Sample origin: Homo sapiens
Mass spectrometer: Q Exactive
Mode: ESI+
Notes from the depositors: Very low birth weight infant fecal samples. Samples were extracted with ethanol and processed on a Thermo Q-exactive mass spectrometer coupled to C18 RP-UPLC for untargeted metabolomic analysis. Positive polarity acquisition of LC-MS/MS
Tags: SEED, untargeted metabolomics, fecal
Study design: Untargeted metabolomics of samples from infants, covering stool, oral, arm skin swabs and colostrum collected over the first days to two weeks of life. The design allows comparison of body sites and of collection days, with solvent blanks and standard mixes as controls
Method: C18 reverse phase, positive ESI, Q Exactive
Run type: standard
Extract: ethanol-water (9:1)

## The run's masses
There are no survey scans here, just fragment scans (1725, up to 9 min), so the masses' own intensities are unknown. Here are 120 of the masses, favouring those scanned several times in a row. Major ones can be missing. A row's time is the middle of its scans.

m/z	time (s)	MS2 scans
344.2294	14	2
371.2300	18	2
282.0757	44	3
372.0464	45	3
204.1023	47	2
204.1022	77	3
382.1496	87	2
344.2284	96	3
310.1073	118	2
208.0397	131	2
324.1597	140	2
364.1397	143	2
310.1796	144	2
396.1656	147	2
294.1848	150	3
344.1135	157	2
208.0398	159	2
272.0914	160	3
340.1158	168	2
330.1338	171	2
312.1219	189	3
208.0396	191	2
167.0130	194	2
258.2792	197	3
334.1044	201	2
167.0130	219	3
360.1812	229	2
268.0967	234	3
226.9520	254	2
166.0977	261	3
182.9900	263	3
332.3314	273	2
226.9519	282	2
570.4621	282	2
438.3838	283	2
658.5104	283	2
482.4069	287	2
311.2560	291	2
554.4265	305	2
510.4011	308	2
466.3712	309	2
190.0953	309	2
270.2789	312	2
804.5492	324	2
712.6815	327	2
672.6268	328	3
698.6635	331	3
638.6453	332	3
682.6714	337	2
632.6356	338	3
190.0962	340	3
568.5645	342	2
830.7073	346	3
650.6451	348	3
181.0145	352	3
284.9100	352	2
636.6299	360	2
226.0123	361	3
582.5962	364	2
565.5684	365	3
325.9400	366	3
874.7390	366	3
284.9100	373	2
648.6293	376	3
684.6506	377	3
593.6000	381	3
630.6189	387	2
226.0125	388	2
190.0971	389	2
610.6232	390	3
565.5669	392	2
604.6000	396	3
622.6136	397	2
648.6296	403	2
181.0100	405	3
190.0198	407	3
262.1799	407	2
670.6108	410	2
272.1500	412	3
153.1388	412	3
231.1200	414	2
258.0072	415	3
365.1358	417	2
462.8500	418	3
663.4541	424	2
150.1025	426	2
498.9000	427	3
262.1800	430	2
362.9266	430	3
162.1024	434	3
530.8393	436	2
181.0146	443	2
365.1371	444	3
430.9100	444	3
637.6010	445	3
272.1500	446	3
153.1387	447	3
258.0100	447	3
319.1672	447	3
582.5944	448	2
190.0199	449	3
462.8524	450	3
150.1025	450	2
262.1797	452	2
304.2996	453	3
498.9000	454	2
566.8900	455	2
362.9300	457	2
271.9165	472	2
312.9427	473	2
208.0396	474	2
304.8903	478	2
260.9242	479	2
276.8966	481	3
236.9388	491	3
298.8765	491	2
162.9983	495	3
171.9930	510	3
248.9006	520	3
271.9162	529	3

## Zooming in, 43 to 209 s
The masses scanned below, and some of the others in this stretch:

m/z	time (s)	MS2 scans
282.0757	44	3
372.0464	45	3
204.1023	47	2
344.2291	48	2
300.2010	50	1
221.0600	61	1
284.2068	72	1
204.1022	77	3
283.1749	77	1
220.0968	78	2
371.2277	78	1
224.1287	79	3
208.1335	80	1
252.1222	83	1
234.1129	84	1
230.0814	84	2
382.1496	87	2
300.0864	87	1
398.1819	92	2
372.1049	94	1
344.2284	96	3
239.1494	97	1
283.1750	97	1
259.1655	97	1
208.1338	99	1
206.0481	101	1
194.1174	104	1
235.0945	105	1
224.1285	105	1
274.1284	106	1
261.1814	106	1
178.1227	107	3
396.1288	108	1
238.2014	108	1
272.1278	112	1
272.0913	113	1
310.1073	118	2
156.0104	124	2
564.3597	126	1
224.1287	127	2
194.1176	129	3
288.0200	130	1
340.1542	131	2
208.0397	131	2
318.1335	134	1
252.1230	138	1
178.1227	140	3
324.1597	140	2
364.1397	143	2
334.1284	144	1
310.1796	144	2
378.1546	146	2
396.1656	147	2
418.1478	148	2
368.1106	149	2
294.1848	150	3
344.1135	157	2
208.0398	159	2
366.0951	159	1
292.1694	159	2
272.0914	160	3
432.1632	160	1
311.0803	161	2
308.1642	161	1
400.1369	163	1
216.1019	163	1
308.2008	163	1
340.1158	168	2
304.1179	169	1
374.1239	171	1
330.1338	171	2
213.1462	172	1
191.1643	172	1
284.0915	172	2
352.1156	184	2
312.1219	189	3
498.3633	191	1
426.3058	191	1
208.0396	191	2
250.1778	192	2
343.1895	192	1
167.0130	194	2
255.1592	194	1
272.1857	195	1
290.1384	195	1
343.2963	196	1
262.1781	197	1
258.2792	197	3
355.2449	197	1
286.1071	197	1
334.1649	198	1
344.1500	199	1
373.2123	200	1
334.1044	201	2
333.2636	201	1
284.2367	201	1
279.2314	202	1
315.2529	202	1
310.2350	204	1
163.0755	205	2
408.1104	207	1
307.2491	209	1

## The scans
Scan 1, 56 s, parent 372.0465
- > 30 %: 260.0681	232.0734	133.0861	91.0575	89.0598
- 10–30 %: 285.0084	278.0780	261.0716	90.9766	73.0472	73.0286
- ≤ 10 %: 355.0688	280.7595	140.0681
Fragments with one fitting formula: 89.0598 C4H9O2+, 73.0286 C3H5O2+. Formula: undetermined. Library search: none.

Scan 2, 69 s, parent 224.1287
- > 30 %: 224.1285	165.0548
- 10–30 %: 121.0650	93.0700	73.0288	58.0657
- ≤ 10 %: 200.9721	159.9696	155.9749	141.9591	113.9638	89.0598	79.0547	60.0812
Ion formula C12H18NO3+; adduct and structure open.

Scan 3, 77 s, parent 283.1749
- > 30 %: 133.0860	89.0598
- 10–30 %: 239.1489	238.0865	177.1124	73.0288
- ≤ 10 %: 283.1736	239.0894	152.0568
C12H26O7, [M+H]+: Hexaethylene glycol or an isomer (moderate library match). OCCOCCOCCOCCOCCOCCO. Class: Organic oxygen compounds > Organooxygen compounds.

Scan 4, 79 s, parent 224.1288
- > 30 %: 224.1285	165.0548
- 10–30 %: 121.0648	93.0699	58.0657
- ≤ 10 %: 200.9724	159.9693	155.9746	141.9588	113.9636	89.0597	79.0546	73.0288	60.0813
Ion formula C12H18NO3+; adduct and structure open.

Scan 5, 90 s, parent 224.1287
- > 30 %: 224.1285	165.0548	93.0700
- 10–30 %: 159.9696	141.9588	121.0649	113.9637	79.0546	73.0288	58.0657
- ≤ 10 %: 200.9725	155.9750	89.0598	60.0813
Ion formula C12H18NO3+; adduct and structure open.

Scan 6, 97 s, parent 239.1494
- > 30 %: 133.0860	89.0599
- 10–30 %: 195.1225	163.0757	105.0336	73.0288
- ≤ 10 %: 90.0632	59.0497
Ion formula C10H23O6+; adduct and structure open. Likely class: Organooxygen compounds. Possibly formed in the source.

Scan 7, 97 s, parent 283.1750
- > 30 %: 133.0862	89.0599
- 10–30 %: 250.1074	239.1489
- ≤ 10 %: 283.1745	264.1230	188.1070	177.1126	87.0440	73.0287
C12H26O7, seen as [M+H]+. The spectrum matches Hexaethylene glycol, OCCOCCOCCOCCOCCOCCO (MSI level 2). No standard was run, so an isomer is possible. Class: Organic oxygen compounds / Organooxygen compounds.

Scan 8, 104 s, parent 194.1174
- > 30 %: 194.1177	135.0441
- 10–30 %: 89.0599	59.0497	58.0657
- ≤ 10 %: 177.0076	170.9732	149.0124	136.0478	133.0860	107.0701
Ion formula C11H16NO2+; adduct and structure open.
Structure candidates for C11H16NO2 [M]+, most likely first: (4-carboxyphenyl)methyl-trimethylazanium, C[N+](C)(C)Cc1ccc(C(=O)O)cc1 0.15 | none of these 0.85

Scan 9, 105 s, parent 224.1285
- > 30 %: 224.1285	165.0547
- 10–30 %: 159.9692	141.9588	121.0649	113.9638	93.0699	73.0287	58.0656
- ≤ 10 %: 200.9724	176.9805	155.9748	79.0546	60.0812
Ion formula C12H18NO3+; adduct and structure open.

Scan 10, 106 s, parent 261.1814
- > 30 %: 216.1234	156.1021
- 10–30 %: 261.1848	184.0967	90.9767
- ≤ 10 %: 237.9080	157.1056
Precursor loses C2H7N to 216.1234. Best ion formula, uncertain: C12H25N2O4+.

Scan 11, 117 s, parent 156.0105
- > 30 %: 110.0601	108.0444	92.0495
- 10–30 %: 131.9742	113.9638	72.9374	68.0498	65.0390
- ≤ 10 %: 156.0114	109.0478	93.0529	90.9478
Best structure, with high confidence: Sulfanilic acid, Nc1ccc(S(=O)(=O)O)cc1 (C6H7NO3S, [M+H-H2O]+). Likely class: Benzene and substituted derivatives.
Structure candidates for C6H7NO3S [M+H-H2O]+, most likely first: Sulfanilic acid, Nc1ccc(S(=O)(=O)O)cc1 0.96 | none of these 0.04

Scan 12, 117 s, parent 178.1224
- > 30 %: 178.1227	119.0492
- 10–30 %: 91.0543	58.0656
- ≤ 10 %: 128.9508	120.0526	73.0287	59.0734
Ion formula C11H16NO+; adduct and structure open. Likely class: Benzene and substituted derivatives.
Structure candidates for C11H16NO [M]+, most likely first: (3-formylphenyl)methyl-trimethylazanium, C[N+](C)(C)Cc1cccc(C=O)c1 0.34 | (2-formylphenyl)methyl-trimethylazanium, C[N+](C)(C)Cc1ccccc1C=O 0.27 | trimethyl(phenacyl)azanium, C[N+](C)(C)CC(=O)c1ccccc1 0.16 | (4-formylphenyl)methyl-trimethylazanium, C[N+](C)(C)Cc1ccc(C=O)cc1 0.04 | none of these 0.19

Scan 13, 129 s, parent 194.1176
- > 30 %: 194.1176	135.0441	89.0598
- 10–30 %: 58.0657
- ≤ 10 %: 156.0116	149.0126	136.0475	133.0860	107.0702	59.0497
Ion formula C11H16NO2+; adduct and structure open.
Structure candidates for C11H16NO2 [M]+, most likely first: (4-carboxyphenyl)methyl-trimethylazanium, C[N+](C)(C)Cc1ccc(C(=O)O)cc1 0.15 | none of these 0.85

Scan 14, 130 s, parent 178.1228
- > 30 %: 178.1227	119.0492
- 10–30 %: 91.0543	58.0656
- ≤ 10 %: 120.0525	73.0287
Ion formula C11H16NO+; adduct and structure open.
Structure candidates for C11H16NO [M]+, most likely first: (3-formylphenyl)methyl-trimethylazanium, C[N+](C)(C)Cc1cccc(C=O)c1 0.34 | (2-formylphenyl)methyl-trimethylazanium, C[N+](C)(C)Cc1ccccc1C=O 0.27 | trimethyl(phenacyl)azanium, C[N+](C)(C)CC(=O)c1ccccc1 0.16 | (4-formylphenyl)methyl-trimethylazanium, C[N+](C)(C)Cc1ccc(C=O)cc1 0.04 | none of these 0.19

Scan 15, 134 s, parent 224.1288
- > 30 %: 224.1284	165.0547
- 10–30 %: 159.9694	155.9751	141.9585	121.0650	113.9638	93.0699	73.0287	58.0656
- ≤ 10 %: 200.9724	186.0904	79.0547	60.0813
Ion formula C12H18NO3+; adduct and structure open.

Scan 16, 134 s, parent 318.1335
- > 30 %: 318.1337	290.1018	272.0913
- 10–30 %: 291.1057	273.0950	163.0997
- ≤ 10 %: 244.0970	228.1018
Likely formula C17H19NO5 ([M+H]+, ion C17H20NO5+).

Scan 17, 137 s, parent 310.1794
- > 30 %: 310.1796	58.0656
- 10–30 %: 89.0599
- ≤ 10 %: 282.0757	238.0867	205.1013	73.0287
Ion formula C20H24NO2+; adduct and structure open.

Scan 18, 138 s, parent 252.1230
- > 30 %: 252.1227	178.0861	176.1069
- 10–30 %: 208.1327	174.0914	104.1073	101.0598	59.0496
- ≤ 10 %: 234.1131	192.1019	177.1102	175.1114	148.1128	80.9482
Likely formula C13H17NO4 ([M+H]+, ion C13H18NO4+).
Structure candidates for C13H17NO4 [M+H]+, most likely first: C=CC1=CC(C(C)(C)C(=O)O)C=CN1C(=O)OC 0.05 | COC(=O)c1c(C=C(C)C(=O)O)c(C)n(C)c1C 0.05 | none of these 0.90

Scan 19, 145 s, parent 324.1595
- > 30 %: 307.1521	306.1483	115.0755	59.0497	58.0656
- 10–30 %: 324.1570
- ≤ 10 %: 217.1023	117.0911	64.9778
Likely formula C20H21NO3 ([M+H]+, ion C20H22NO3+).

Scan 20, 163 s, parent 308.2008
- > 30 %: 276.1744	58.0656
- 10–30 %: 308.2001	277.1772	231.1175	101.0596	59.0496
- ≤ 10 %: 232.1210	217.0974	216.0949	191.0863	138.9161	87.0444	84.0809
Precursor loses CH4O to 276.1744. Best ion formula, uncertain: C21H26NO+.
Structure candidates for C21H25NO [M+H]+, most likely first: COC1(CCCN(C)C)c2ccccc2C=Cc2ccccc21 (in silico) 0.14 | none of these 0.86

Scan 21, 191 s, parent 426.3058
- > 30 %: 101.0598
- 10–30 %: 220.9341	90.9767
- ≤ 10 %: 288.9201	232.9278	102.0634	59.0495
Likely formula C20H40O8 ([M+NH4]+, ion C20H44NO8+). A better scan would help confirm this.
Structure candidates for C20H40O8 [M+NH4]+, most likely first: CC(=O)OCC(C)OCC(C)OCC(C)OCC(C)OCC(C)OCC(C)O (in silico) 0.10 | CC(=O)OC(C)COC(C)COC(C)COC(C)COC(C)COC(C)CO (in silico) 0.03 | none of these 0.87

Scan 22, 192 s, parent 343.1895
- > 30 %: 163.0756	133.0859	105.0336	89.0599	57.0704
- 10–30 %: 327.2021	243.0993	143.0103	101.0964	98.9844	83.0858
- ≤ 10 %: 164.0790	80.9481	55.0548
Fragments with one fitting formula: 89.0599 C4H9O2+, 83.0858 C6H11+, 57.0704 C4H9+, 55.0548 C4H7+. Ranked ion formulas (unconfirmed): C14H32O7P+, score 0.09. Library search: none.

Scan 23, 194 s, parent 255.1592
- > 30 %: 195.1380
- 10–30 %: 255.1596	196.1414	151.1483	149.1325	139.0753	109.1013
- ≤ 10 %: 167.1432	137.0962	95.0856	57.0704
Precursor loses C2H4O2 to 195.1380, C6H10O4 to 109.1013. Likely formula C14H22O4 ([M+H]+, ion C14H23O4+).

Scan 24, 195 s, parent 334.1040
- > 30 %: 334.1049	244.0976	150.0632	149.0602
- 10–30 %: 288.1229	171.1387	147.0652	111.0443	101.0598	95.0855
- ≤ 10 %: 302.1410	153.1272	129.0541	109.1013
Fragments with one fitting formula: 171.1387 C10H19O2+, 109.1013 C8H13+, 95.0855 C7H11+. Ranked ion formulas (unconfirmed): C15H16N3O6+, score 0.38. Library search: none.

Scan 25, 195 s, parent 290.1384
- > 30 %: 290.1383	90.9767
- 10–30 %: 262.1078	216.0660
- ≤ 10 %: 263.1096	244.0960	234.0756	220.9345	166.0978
Precursor loses C2H4 to 262.1078, C2H6O to 244.0960, C4H8 to 234.0756. Likely formula C16H19NO4 ([M+H]+, ion C16H20NO4+).

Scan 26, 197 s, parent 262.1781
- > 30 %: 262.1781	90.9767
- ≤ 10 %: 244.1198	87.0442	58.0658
Ion formula C14H25NNaO2+; adduct and structure open. This ion alone may not settle the call.

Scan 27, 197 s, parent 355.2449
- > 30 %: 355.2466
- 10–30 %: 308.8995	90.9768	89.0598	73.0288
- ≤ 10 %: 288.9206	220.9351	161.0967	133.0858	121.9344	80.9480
Ion formula C18H36NaO5+; adduct and structure open. This ion alone may not settle the call.

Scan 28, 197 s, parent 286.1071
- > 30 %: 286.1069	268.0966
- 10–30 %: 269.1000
Precursor loses H2O to 268.0966. Likely Coumarin 343, O=C(O)c1cc2cc3c4c(c2oc1=O)CCCN4CCC3 (C16H15NO4, [M+H]+). Likely class: Coumarins and derivatives.
Structure candidates for C16H15NO4 [M+H]+, most likely first: Coumarin 343, O=C(O)c1cc2cc3c4c(c2oc1=O)CCCN4CCC3 0.82 | none of these 0.18

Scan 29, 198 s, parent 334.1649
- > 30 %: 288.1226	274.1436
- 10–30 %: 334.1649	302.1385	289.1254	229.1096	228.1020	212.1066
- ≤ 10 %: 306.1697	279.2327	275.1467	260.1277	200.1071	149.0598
Precursor loses CH4O to 302.1385, C2H6O to 288.1226, C2H4O2 to 274.1436. Likely formula C18H23NO5 ([M+H]+, ion C18H24NO5+).

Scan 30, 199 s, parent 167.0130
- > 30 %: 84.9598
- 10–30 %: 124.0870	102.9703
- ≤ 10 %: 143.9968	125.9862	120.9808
Likely calcium adduct ion: CaC5H7N2O2+.

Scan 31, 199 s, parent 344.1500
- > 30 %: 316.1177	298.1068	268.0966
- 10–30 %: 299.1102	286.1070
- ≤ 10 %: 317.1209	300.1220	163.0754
Precursor loses C2H4 to 316.1177, C2H6O to 298.1068. Likely formula C19H21NO5 ([M+H]+, ion C19H22NO5+).

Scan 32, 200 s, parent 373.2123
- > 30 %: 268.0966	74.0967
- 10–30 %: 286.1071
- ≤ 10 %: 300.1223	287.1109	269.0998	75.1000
Fragments with one fitting formula: 74.0967 C4H12N+. Ranked ion formulas (unconfirmed): C21H29N2O4+, score 0.38. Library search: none.

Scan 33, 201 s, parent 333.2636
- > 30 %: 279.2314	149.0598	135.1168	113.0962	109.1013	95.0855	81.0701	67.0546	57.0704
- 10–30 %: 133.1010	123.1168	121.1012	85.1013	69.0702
Precursor loses 3 H2O to 279.2314. Tentatively 9,10,11-trihydroxyoctadecanoic acid, CCCCCCCC(O)C(O)C(O)CCCCCCCC(=O)O or a related isomer (C18H36O5, [M+H]+). Likely class: Fatty Acyls.
Structure candidates for C18H36O5 [M+H]+, most likely first: 9,10,11-trihydroxyoctadecanoic acid, CCCCCCCC(O)C(O)C(O)CCCCCCCC(=O)O 0.12 | Isophloionolic acid, O=C(O)CCCCCCCC(O)C(O)CCCCCCCCO 0.05 | 9,10,12-trihydroxyoctadecanoic acid, CCCCCCC(O)CC(O)C(O)CCCCCCCC(=O)O 0.03 | none of these 0.80

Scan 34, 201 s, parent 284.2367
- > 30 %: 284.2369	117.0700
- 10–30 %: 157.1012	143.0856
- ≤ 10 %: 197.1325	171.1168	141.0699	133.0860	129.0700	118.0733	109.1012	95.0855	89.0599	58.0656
Likely formula C20H29N ([M+H]+, ion C20H30N+).
Structure candidates for C20H29N [M+H]+, most likely first: CN(C)CCC=C1c2ccccc2CCC2CCCCC12 0.28 | none of these 0.72

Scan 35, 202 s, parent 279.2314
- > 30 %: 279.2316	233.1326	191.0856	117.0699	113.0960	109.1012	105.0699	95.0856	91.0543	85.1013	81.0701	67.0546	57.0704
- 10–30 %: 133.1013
Fragments with one fitting formula: 105.0699 C8H9+, 95.0856 C7H11+, 91.0543 C7H7+, 81.0701 C6H9+, 67.0546 C5H7+. Formula: undetermined. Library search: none.

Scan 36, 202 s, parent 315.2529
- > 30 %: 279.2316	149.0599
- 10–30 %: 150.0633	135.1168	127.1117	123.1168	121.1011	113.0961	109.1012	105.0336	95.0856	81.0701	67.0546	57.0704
Elutes with scan 33, and the two masses fit one molecule, C18H36O5, as [M+H]+ there and [M+H-H2O]+ here. Going by this scan only: Level 3: C18H34O4 | [M+H]+ | FA 18:1;O2 or isomer. Only the carbons, unsaturation and extra oxygens of the chain are known.

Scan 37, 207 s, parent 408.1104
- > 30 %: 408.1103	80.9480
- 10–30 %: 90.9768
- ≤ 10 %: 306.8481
Ion formula C18H19N5NaO3S+; adduct and structure open. This ion alone may not settle the call.

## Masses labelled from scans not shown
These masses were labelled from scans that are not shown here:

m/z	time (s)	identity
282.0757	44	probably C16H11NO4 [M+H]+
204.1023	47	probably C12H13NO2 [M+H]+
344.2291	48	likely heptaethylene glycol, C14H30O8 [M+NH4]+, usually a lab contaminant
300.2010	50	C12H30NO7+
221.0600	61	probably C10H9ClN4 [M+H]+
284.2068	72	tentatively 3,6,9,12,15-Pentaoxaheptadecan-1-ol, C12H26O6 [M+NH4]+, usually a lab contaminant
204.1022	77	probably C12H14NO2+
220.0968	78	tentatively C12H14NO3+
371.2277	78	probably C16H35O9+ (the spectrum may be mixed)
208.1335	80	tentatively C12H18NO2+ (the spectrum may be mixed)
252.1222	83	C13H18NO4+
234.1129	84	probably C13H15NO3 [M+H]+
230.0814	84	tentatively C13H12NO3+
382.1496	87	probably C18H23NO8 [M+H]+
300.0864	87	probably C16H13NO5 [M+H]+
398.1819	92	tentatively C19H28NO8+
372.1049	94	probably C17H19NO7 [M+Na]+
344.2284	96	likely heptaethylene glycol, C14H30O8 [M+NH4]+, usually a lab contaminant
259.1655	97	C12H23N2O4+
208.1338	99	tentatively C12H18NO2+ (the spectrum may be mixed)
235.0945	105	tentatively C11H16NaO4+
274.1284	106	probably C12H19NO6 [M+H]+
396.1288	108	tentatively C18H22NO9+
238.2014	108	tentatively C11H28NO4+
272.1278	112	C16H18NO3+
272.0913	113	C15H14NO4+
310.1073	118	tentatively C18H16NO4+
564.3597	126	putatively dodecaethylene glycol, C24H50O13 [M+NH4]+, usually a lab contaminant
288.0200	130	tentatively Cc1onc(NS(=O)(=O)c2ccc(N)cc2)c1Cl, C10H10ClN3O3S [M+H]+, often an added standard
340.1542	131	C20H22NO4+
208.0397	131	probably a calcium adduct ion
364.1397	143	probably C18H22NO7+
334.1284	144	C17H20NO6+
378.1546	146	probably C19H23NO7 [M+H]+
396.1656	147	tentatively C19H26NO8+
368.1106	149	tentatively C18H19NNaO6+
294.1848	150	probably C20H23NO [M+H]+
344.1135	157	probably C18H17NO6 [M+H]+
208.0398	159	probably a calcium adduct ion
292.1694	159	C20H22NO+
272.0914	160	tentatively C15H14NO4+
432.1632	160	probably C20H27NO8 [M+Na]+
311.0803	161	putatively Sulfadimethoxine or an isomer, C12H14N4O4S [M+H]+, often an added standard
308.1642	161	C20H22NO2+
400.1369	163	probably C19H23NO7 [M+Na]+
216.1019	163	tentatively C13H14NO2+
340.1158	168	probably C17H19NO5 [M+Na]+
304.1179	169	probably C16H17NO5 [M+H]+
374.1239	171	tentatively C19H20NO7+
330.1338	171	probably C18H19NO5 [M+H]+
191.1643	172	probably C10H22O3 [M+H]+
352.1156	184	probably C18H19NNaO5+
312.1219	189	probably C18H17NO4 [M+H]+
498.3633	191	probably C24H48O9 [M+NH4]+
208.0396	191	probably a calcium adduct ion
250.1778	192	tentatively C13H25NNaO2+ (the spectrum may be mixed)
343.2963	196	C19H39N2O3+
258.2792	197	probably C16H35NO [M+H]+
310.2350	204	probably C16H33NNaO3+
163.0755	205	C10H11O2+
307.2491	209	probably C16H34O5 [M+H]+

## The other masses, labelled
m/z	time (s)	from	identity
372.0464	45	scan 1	unassigned
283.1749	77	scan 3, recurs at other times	tentatively Hexaethylene glycol or an isomer, C12H26O7 [M+H]+, usually a lab contaminant (perhaps background, or a peak's tail)
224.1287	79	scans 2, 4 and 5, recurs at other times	C12H18NO3+ (perhaps background, or a peak's tail)
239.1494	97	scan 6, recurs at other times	C10H23O6+ (perhaps background, or a peak's tail)
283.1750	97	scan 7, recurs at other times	putatively Hexaethylene glycol, C12H26O7 [M+H]+, usually a lab contaminant (perhaps background, or a peak's tail)
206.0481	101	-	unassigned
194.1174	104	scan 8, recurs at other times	C11H16NO2+ (perhaps background, or a peak's tail)
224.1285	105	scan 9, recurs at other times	C12H18NO3+ (perhaps background, or a peak's tail)
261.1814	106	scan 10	tentatively C12H25N2O4+
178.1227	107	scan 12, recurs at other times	C11H16NO+ (perhaps background, or a peak's tail)
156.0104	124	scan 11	Sulfanilic acid, C6H7NO3S [M+H-H2O]+, usually a lab contaminant
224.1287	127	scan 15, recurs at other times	C12H18NO3+ (perhaps background, or a peak's tail)
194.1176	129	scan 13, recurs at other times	C11H16NO2+ (perhaps background, or a peak's tail)
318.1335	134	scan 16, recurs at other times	probably C17H19NO5 [M+H]+ (perhaps background, or a peak's tail)
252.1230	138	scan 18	probably C13H17NO4 [M+H]+
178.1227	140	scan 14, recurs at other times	C11H16NO+ (perhaps background, or a peak's tail)
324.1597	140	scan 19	probably C20H21NO3 [M+H]+
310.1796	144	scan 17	C20H24NO2+
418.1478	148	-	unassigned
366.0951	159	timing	probably [M+Na]+ of the molecule that gives 344.1135 (C18H17NO6)
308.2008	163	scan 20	tentatively C21H26NO+
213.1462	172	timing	probably [M+Na]+ of the molecule that gives 191.1643 (C10H22O3)
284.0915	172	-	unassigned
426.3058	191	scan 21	probably C20H40O8 [M+NH4]+
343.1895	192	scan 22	unassigned
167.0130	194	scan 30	probably a calcium adduct ion
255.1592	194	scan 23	probably C14H22O4 [M+H]+
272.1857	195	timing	probably [M+NH4]+ of the molecule that gives 255.1592 (C14H22O4)
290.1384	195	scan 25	probably C16H19NO4 [M+H]+
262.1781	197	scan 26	probably C14H25NNaO2+
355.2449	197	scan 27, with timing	probably [M+Na]+ of the molecule that gives 333.2636 (tentatively 9,10,11-trihydroxyoctadecanoic acid or an isomer)
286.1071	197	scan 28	likely Coumarin 343, C16H15NO4 [M+H]+, usually a lab contaminant
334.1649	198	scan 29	probably C18H23NO5 [M+H]+
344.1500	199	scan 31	probably C19H21NO5 [M+H]+
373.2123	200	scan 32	unassigned
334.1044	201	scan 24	unassigned
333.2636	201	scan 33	tentatively 9,10,11-trihydroxyoctadecanoic acid or an isomer, C18H36O5 [M+H]+
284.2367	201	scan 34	probably C20H29N [M+H]+
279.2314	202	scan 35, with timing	probably [M+H-2H2O]+ of the molecule that gives 315.2529 (tentatively FA 18:1;O2 or an isomer)
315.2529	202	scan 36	tentatively FA 18:1;O2 or an isomer, C18H34O4 [M+H]+
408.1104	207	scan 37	probably C18H19N5NaO3S+

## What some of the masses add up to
- At 157 s, 2 masses probably come from one molecule, C18H17NO6: 344.1135 [M+H]+ and 366.0951 [M+Na]+.
- At 172 s, 2 masses probably come from one molecule, C10H22O3: 191.1643 [M+H]+ and 213.1462 [M+Na]+.
- At 194 s, 2 masses probably come from one molecule, C14H22O4: 255.1592 [M+H]+ and 272.1857 [M+NH4]+.
- At 201 s, 2 masses probably come from one molecule, tentatively 9,10,11-trihydroxyoctadecanoic acid or an isomer (C18H36O5): 333.2636 [M+H]+ and 355.2449 [M+Na]+.
- At 202 s, 2 masses probably come from one molecule, tentatively FA 18:1;O2 or an isomer (C18H34O4): 315.2529 [M+H]+ and 279.2314 [M+H-2H2O]+.